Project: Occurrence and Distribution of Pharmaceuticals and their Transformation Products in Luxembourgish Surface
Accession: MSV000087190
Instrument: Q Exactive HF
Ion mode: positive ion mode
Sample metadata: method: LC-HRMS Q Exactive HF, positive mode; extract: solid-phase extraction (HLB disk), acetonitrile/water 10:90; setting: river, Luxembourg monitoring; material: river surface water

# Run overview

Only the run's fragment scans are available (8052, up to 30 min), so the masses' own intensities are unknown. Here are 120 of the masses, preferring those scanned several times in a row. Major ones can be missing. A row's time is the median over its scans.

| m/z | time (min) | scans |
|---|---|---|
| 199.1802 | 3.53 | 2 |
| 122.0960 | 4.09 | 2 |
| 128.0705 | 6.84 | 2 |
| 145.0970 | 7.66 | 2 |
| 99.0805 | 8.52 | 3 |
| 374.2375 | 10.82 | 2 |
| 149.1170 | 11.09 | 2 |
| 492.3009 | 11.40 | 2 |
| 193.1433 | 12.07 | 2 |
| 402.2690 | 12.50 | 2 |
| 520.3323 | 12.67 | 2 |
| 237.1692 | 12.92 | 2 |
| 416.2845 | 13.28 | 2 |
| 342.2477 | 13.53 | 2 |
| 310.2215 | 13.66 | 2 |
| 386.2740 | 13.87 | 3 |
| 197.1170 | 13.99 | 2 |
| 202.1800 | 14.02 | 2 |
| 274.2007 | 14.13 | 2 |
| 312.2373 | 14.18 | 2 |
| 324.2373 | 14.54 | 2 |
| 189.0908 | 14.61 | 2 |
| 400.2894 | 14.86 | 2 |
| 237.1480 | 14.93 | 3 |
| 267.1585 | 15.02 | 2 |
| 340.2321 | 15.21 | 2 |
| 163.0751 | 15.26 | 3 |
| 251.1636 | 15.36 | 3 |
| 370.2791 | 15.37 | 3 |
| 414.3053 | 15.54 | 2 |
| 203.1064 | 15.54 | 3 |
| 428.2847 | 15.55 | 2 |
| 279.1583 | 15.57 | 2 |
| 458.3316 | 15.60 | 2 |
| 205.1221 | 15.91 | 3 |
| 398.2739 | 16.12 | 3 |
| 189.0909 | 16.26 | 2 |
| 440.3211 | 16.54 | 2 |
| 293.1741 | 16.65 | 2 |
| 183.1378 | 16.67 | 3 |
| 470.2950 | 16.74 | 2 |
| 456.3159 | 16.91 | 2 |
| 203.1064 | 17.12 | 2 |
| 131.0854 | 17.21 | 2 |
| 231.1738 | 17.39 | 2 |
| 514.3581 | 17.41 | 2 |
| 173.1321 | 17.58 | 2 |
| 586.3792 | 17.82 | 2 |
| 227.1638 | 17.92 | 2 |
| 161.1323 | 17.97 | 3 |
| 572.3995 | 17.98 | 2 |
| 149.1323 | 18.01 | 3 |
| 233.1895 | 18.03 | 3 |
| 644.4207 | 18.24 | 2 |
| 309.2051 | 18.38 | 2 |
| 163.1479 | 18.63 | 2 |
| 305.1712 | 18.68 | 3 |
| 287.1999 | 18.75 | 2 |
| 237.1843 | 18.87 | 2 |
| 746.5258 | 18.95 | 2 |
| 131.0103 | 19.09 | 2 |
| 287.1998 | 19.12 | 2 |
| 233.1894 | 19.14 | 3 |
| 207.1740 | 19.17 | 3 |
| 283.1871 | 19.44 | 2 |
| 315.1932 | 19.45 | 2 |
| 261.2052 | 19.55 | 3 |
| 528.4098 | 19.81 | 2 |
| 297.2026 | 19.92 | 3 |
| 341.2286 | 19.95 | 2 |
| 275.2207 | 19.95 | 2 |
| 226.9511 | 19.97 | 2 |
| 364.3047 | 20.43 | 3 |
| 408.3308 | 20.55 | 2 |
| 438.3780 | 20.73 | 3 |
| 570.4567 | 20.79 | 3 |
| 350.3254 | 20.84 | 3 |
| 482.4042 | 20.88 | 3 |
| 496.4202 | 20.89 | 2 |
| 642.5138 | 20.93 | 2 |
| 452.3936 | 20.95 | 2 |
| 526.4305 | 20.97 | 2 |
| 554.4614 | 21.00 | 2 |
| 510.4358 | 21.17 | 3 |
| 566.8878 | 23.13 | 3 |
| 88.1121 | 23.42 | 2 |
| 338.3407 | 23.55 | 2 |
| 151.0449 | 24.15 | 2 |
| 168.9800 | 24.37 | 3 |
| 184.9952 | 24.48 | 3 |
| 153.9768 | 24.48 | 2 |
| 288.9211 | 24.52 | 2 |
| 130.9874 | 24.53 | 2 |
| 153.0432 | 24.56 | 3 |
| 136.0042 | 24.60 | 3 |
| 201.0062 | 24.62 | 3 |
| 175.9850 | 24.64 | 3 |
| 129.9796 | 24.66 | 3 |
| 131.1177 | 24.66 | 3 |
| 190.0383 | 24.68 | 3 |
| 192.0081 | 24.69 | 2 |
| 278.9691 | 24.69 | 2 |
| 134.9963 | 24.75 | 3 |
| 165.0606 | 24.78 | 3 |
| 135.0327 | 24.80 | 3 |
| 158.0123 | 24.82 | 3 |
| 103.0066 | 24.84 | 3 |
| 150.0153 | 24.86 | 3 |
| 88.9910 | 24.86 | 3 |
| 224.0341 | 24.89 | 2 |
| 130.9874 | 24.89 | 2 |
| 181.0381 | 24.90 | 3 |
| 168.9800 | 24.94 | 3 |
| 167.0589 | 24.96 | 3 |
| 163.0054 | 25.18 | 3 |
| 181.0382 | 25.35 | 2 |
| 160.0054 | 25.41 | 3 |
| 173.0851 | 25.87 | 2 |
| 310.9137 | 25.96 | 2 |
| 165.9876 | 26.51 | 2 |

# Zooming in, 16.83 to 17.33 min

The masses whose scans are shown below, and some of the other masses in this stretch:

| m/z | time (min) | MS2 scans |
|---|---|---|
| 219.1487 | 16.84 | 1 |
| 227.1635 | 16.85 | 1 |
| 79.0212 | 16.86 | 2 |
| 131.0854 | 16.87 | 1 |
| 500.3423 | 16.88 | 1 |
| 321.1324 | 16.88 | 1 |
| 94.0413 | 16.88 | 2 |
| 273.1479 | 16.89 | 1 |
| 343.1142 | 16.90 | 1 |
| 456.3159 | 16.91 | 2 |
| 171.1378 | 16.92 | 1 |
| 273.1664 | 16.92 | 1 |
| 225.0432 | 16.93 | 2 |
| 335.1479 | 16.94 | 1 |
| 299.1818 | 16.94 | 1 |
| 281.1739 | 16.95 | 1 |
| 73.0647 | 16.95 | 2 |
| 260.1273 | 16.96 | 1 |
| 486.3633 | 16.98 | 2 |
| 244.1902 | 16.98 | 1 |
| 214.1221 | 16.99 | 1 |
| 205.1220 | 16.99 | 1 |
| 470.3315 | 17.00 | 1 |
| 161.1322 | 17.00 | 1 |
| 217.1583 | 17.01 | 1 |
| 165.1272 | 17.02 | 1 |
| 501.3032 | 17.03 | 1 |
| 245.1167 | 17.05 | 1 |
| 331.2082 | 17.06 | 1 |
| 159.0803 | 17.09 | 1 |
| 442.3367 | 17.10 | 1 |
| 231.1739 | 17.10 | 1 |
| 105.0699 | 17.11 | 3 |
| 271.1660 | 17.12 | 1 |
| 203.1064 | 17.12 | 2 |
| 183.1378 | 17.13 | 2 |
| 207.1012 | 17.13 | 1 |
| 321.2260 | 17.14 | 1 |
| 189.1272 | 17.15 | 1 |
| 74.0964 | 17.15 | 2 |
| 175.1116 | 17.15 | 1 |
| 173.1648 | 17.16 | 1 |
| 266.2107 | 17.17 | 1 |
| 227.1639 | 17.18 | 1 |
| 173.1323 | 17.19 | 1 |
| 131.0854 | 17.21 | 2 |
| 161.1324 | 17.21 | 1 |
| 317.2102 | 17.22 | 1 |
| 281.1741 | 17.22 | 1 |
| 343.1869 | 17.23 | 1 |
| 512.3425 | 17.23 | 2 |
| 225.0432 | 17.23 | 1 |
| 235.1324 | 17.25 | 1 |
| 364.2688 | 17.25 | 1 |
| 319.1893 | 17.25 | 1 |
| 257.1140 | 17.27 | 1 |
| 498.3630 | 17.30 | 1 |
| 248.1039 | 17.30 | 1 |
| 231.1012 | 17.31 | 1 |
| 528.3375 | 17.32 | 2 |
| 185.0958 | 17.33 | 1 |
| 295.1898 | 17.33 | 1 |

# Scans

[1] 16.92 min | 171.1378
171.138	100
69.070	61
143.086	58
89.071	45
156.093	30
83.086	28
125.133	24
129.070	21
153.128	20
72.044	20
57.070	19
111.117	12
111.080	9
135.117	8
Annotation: Likely formula C10H18O2 ([M+H]+, ion C10H19O2+).
Assigned peaks:
- 57.070: C4H9+
- 69.070: C5H9+
- 83.086: C6H11+ (loss of C4H8O2)
- 111.080: C7H11O+ (loss of C3H8O)
- 111.117: C8H15+ (loss of C2H4O2)
- 125.133: C9H17+ (loss of CH2O2)
- 135.117: C10H15+ (loss of 2 H2O)
- 153.128: C10H17O+ (loss of H2O)
- 171.138: C10H19O2+ (precursor)

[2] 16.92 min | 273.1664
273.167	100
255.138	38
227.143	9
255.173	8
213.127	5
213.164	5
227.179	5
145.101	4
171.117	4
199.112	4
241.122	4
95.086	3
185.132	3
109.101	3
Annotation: Small ions: 171.117 C13H15+, 145.101 C11H13+, 109.101 C8H13+, 95.086 C7H11+.

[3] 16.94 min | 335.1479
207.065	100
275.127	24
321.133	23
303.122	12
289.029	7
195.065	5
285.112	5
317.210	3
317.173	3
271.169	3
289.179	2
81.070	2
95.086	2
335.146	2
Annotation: Likely COC(=O)CCC(C)=CCc1c(O)c2c(c(C)c1OC)COC2=O or a close isomer (C18H22O6, [M+H]+).
Candidates for C18H22O6 [M+H]+, with the chance of each:
- COC(=O)CCC(C)=CCc1c(O)c2c(c(C)c1OC)COC2=O, p=10%
- none of these, p=90%
Assigned peaks:
- 195.065: C10H11O4+
- 207.065: C11H11O4+
- 275.127: C16H19O4+ (loss of C2H4O2)
- 285.112: C17H17O4+
- 303.122: C17H19O5+ (loss of CH4O)
- 321.133: C17H21O6+ (loss of CH2)
- 335.146: C18H23O6+ (precursor)

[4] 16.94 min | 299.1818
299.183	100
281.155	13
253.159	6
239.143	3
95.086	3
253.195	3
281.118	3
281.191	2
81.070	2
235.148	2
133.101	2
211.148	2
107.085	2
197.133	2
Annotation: Small ions: 133.101 C10H13+, 107.085 C8H11+, 95.086 C7H11+, 81.070 C6H9+.

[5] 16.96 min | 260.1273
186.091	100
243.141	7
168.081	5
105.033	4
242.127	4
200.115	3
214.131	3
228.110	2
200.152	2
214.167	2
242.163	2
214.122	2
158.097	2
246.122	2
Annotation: Tentative formulas, best first: C15H18NO3+ 0.96. Top candidate: [M+H]+ of C15H17NO3. Under C15H18NO3+: fragments: 186.091 C12H12NO+, 168.081 C12H10N+.

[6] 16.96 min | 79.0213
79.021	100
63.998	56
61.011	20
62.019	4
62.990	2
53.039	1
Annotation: [M+H]+ of C2H6OS: Dimethyl sulfoxide, C[S+](C)[O-].
Candidates for C2H6OS [M+H]+, with the chance of each:
- Dimethyl sulfoxide, C[S+](C)[O-], p=90%
- none of these, p=10%
Assigned peaks:
- 61.011: C2H5S+ (loss of H2O)
- 79.021: C2H7OS+ (precursor)

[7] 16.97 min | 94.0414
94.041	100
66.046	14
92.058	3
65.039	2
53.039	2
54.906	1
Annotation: Neutral losses: CO to 66.046. Small ions: 65.039 C5H5+, 53.039 C4H5+.

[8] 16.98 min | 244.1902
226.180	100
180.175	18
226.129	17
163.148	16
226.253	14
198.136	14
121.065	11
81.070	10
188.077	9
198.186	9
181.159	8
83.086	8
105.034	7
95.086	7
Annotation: Likely N-Undecanoylglycine, CCCCCCCCCCC(=O)NCC(=O)O or a close isomer (C13H25NO3, [M+H]+).
Assigned peaks:
- 81.070: C6H9+
- 83.086: C6H11+
- 95.086: C7H11+
- 105.034: C7H5O+
- 121.065: C8H9O+
- 163.148: C12H19+
- 180.175: C12H22N+ (loss of CH2O2 + H2O)
- 181.159: C12H21O+ (loss of CH5NO2)
- 198.186: C12H24NO+ (loss of CH2O2)
- 226.180: C13H24NO2+ (loss of H2O)

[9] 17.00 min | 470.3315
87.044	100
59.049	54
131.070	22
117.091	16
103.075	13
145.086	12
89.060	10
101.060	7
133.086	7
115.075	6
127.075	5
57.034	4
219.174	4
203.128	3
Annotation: Likely formula C22H44O9 ([M+NH4]+, ion C22H48NO9+).
Assigned peaks:
- 59.049: C3H7O+
- 87.044: C4H7O2+
- 89.060: C4H9O2+
- 101.060: C5H9O2+
- 103.075: C5H11O2+
- 115.075: C6H11O2+
- 117.091: C6H13O2+
- 127.075: C7H11O2+
- 131.070: C6H11O3+
- 133.086: C6H13O3+
- 145.086: C7H13O3+

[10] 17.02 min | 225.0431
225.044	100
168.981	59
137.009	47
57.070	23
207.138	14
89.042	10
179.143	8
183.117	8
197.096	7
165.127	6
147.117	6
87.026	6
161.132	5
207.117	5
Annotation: Best ion formula, uncertain: C8H17OS3+.
Candidates for C8H16OS3 [M+H]+, with the chance of each:
- CC1(C)CS(=O)CC(C)(C)SS1 (in silico), p=7%
- Foetisulfide A, CCC(C)SSCC=C[S+](C)[O-], p=5%
- none of these, p=88%
Assigned peaks:
- 57.070: C4H9+
- 87.026: C4H7S+
- 89.042: C4H9S+
- 137.009: C4H9OS2+ (loss of C4H8S)
- 168.981: C4H9OS3+ (loss of C4H8)
- 225.044: C8H17OS3+ (precursor)

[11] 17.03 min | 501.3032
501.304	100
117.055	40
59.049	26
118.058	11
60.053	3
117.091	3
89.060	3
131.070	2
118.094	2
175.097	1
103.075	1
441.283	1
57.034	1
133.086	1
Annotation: Best ion formula, uncertain: C22H41N6O7+. This spectrum alone may not be enough to confirm it.
Assigned peaks:
- 59.049: C3H7O+
- 89.060: C4H9O2+
- 117.055: C5H9O3+
- 117.091: C6H13O2+
- 131.070: C6H11O3+
- 501.304: C22H41N6O7+ (precursor)

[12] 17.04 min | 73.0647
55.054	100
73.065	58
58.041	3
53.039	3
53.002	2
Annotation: Likely formula C4H8O ([M+H]+, ion C4H9O+).
Candidates for C4H8O [M+H]+, with the chance of each:
- Butanone, CCC(C)=O, p=47%
- 2-methylpropanal, CC(C)C=O, p=11%
- none of these, p=42%
Assigned peaks:
- 55.054: C4H7+ (loss of H2O)
- 73.065: C4H9O+ (precursor)

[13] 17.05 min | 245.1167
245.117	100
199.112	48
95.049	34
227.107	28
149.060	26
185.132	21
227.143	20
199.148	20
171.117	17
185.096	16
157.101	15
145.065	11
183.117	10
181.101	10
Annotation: The ion is C15H17O3+.
Assigned peaks:
- 95.049: C6H7O+
- 145.065: C10H9O+
- 149.060: C9H9O2+ (loss of C6H8O)
- 157.101: C12H13+ (loss of C3H4O3)
- 171.117: C13H15+ (loss of C2H2O3)
- 181.101: C14H13+ (loss of CH2O2 + H2O)
- 183.117: C14H15+ (loss of CH2O3)
- 185.096: C13H13O+ (loss of C2H4O2)
- 199.112: C14H15O+ (loss of CH2O2)
- 227.107: C15H15O2+ (loss of H2O)
- 245.117: C15H17O3+ (precursor)

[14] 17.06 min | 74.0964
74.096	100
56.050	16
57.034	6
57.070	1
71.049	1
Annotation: Best ion formula, uncertain: C4H12N+.

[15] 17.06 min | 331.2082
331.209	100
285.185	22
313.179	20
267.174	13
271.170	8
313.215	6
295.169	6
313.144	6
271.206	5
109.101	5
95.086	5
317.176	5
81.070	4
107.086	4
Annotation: Small ions: 109.101 C8H13+, 107.086 C8H11+, 95.086 C7H11+, 81.070 C6H9+.

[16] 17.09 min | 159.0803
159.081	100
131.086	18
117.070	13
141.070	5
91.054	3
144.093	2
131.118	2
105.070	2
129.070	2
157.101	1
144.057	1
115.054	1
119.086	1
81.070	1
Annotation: The ion is C11H11O+.
Assigned peaks:
- 91.054: C7H7+ (loss of C4H4O)
- 105.070: C8H9+ (loss of C3H2O)
- 117.070: C9H9+ (loss of C2H2O)
- 129.070: C10H9+ (loss of CH2O)
- 131.086: C10H11+ (loss of CO)
- 141.070: C11H9+ (loss of H2O)
- 159.081: C11H11O+ (precursor)

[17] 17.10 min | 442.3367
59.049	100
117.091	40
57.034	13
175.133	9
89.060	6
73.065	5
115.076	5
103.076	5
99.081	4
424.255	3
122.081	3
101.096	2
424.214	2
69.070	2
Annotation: Likely PPG (7), CC(O)COC(C)COC(C)COC(C)COC(C)COC(C)COC(C)CO (C21H44O8, [M+NH4]+).
Candidates for C21H44O8 [M+NH4]+, with the chance of each:
- PPG (7), CC(O)COC(C)COC(C)COC(C)COC(C)COC(C)COC(C)CO, p=83%
- CC(O)COCC(C)OCC(C)OCC(C)OCC(C)OCC(C)OCC(C)O, p=3%
- none of these, p=14%
Assigned peaks:
- 57.034: C3H5O+
- 59.049: C3H7O+
- 73.065: C4H9O+
- 89.060: C4H9O2+
- 99.081: C6H11O+
- 103.076: C5H11O2+
- 115.076: C6H11O2+
- 117.091: C6H13O2+
- 175.133: C9H19O3+

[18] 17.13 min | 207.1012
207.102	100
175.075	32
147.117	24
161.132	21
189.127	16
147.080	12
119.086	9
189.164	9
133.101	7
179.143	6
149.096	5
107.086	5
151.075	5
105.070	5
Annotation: The ion is C12H15O3+.
Assigned peaks:
- 105.070: C8H9+
- 107.086: C8H11+
- 119.086: C9H11+ (loss of C3H4O3)
- 133.101: C10H13+ (loss of C2H2O3)
- 147.080: C10H11O+ (loss of C2H4O2)
- 149.096: C10H13O+ (loss of C2H2O2)
- 151.075: C9H11O2+ (loss of C3H4O)
- 175.075: C11H11O2+ (loss of CH4O)
- 207.102: C12H15O3+ (precursor)

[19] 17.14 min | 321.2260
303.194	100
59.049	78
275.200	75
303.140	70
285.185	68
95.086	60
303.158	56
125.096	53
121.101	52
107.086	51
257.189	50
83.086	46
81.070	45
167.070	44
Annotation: Best ion formula, uncertain: C16H33O6+. This spectrum alone may not be enough to confirm it.
Assigned peaks:
- 59.049: C3H7O+
- 81.070: C6H9+
- 83.086: C6H11+
- 95.086: C7H11+
- 107.086: C8H11+
- 121.101: C9H13+
- 125.096: C8H13O+
- 167.070: C9H11O3+

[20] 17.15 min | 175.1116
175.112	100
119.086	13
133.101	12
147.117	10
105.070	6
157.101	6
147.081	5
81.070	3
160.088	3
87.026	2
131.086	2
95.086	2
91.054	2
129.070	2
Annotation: The ion is C12H15O+.
Assigned peaks:
- 81.070: C6H9+ (loss of C6H6O)
- 91.054: C7H7+ (loss of C5H8O)
- 95.086: C7H11+ (loss of C5H4O)
- 105.070: C8H9+ (loss of C4H6O)
- 119.086: C9H11+ (loss of C3H4O)
- 129.070: C10H9+ (loss of C2H6O)
- 131.086: C10H11+ (loss of C2H4O)
- 133.101: C10H13+ (loss of C2H2O)
- 147.081: C10H11O+ (loss of C2H4)
- 147.117: C11H15+ (loss of CO)
- 157.101: C12H13+ (loss of H2O)
- 160.088: C11H12O+•
- 175.112: C12H15O+ (precursor)

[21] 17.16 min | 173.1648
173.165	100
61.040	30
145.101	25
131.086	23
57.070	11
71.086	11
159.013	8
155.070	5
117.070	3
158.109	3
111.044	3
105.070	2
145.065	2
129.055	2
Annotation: Likely formula C9H20N2O ([M+H]+, ion C9H21N2O+).

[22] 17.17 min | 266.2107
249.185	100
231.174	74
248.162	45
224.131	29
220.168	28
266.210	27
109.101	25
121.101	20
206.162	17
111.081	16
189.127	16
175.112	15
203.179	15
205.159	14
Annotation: Best ion formula, uncertain: C16H28NO2+.
Assigned peaks:
- 109.101: C8H13+
- 111.081: C7H11O+
- 121.101: C9H13+
- 189.127: C13H17O+
- 203.179: C15H23+ (loss of CH5NO2)
- 205.159: C14H21O+ (loss of C2H7NO)
- 231.174: C16H23O+ (loss of H2O + NH3)
- 249.185: C16H25O2+ (loss of NH3)
- 266.210: C16H28NO2+ (precursor)

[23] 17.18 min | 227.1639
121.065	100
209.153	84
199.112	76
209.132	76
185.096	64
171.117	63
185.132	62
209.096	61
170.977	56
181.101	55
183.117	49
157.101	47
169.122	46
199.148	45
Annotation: Likely formula C13H22O3 ([M+H]+, ion C13H23O3+).
Candidates for C13H22O3 [M+H]+, with the chance of each:
- Methyl dihydrojasmonate, CCCCCC1C(=O)CCC1CC(=O)OC, p=10%
- none of these, p=90%
Assigned peaks:
- 121.065: C8H9O+
- 157.101: C12H13+
- 169.122: C10H17O2+ (loss of C3H6O)
- 209.153: C13H21O2+ (loss of H2O)

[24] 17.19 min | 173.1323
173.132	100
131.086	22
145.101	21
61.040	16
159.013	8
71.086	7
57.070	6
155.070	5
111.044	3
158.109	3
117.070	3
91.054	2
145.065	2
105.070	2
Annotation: Best ion formula, uncertain: C13H17+.
Candidates, with the chance of each:
- 1,1,6-Trimethyl-1,2-dihydronaphthalene, Cc1ccc2c(c1)C=CCC2(C)C as [M+H]+, p=9%
- 4,6,7-trimethyl-1,2,3,4-tetrahydronaphthalen-1-ol, Cc1cc2c(cc1C)C(O)CCC2C as [M+H-H2O]+, p=4%
- none of these, p=87%
Assigned peaks:
- 57.070: C4H9+
- 71.086: C5H11+
- 91.054: C7H7+ (loss of C6H10)
- 105.070: C8H9+ (loss of C5H8)
- 117.070: C9H9+ (loss of C4H8)
- 131.086: C10H11+ (loss of C3H6)
- 145.101: C11H13+ (loss of C2H4)
- 158.109: C12H14+•
- 173.132: C13H17+ (precursor)

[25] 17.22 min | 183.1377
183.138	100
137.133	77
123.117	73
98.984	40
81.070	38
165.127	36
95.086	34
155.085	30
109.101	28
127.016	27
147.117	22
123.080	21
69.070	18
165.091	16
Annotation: Likely formula C11H18O2 ([M+H]+, ion C11H19O2+).
Candidates for C11H18O2 [M+H]+, with the chance of each:
- 6-(3-hexenyl)tetrahydro-2H-pyran-2-one, CCC=CCCC1CCCC(=O)O1, p=15%
- 4-Hydroxy-4-methyl-7-decenoic acid gamma-lactone, CCC=CCCC1(C)CCC(=O)O1, p=6%
- none of these, p=79%
Assigned peaks:
- 69.070: C5H9+
- 81.070: C6H9+
- 95.086: C7H11+ (loss of C4H8O2)
- 109.101: C8H13+ (loss of C3H6O2)
- 123.080: C8H11O+ (loss of C3H8O)
- 123.117: C9H15+ (loss of C2H4O2)
- 137.133: C10H17+ (loss of CH2O2)
- 147.117: C11H15+ (loss of 2 H2O)
- 165.127: C11H17O+ (loss of H2O)
- 183.138: C11H19O2+ (precursor)

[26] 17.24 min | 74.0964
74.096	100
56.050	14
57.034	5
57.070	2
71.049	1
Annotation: Best ion formula, uncertain: C4H12N+.

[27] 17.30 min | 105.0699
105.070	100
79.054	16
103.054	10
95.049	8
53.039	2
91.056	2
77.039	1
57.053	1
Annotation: The ion is C8H9+.

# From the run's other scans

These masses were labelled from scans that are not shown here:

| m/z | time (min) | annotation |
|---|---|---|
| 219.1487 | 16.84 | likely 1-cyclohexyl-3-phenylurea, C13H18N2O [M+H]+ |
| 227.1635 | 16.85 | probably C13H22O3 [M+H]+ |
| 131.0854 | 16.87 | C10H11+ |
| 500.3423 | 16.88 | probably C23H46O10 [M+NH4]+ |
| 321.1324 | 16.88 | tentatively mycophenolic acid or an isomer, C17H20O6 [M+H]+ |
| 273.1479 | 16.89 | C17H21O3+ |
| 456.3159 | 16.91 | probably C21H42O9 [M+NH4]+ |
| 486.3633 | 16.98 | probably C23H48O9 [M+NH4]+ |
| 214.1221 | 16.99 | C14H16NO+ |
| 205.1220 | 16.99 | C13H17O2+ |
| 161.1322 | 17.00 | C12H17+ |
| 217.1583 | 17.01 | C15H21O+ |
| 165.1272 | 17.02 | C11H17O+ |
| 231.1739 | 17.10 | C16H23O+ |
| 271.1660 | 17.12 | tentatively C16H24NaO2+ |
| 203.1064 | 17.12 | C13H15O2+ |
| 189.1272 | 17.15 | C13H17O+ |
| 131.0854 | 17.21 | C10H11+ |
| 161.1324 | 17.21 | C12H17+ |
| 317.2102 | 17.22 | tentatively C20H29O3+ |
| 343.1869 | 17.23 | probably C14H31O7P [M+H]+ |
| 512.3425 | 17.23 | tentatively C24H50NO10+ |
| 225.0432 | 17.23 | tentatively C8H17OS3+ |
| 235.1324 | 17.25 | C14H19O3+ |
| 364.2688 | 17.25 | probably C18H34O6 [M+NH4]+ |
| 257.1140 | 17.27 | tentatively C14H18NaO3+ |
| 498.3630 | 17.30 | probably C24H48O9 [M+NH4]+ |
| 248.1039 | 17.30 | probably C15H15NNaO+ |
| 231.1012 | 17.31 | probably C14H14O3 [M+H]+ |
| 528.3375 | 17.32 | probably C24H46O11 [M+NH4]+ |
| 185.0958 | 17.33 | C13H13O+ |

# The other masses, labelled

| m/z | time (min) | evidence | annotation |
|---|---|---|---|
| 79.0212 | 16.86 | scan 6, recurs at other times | Dimethyl sulfoxide, C2H6OS [M+H]+, usually a lab contaminant (perhaps background, or a peak's tail) |
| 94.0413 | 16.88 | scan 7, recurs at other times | unknown (perhaps background, or a peak's tail) |
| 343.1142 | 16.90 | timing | probably [M+Na]+ of the molecule that gives 321.1324 (tentatively mycophenolic acid or an isomer) |
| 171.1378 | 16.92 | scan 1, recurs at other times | probably C10H18O2 [M+H]+ (perhaps background, or a peak's tail) |
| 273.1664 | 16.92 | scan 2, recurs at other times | unknown (perhaps background, or a peak's tail) |
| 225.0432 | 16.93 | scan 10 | tentatively C8H17OS3+ |
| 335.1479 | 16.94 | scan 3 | likely COC(=O)CCC(C)=CCc1c(O)c2c(c(C)c1OC)COC2=O or an isomer, C18H22O6 [M+H]+ |
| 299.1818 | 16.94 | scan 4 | unknown |
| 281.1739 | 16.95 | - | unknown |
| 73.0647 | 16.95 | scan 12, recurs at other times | probably C4H8O [M+H]+ (perhaps background, or a peak's tail) |
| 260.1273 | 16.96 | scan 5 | unknown |
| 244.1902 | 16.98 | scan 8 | likely N-Undecanoylglycine or an isomer, C13H25NO3 [M+H]+ |
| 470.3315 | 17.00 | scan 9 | probably C22H44O9 [M+NH4]+ |
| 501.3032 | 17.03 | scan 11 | tentatively C22H41N6O7+ |
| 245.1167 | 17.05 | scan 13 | C15H17O3+ |
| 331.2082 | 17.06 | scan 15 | unknown |
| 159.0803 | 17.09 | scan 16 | C11H11O+ |
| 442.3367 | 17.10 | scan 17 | likely PPG (7), C21H44O8 [M+NH4]+, usually a lab contaminant |
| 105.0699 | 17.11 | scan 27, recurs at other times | probably C8H9+ (perhaps background, or a peak's tail) |
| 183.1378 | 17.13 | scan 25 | probably C11H18O2 [M+H]+ |
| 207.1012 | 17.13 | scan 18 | C12H15O3+ |
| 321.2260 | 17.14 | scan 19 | tentatively C16H33O6+ |
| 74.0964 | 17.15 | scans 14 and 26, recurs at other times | tentatively C4H12N+ (perhaps background, or a peak's tail) |
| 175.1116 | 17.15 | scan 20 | C12H15O+ |
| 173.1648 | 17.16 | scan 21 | probably C9H20N2O [M+H]+ |
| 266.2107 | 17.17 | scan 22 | tentatively C16H28NO2+ |
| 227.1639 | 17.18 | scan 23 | probably C13H22O3 [M+H]+ |
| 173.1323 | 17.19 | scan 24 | tentatively C13H17+ |
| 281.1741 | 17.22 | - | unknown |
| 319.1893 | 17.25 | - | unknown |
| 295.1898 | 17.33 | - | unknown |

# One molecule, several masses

- At 16.88 min, 2 masses probably come from one molecule, tentatively mycophenolic acid or an isomer (C17H20O6): 321.1324 [M+H]+ and 343.1142 [M+Na]+.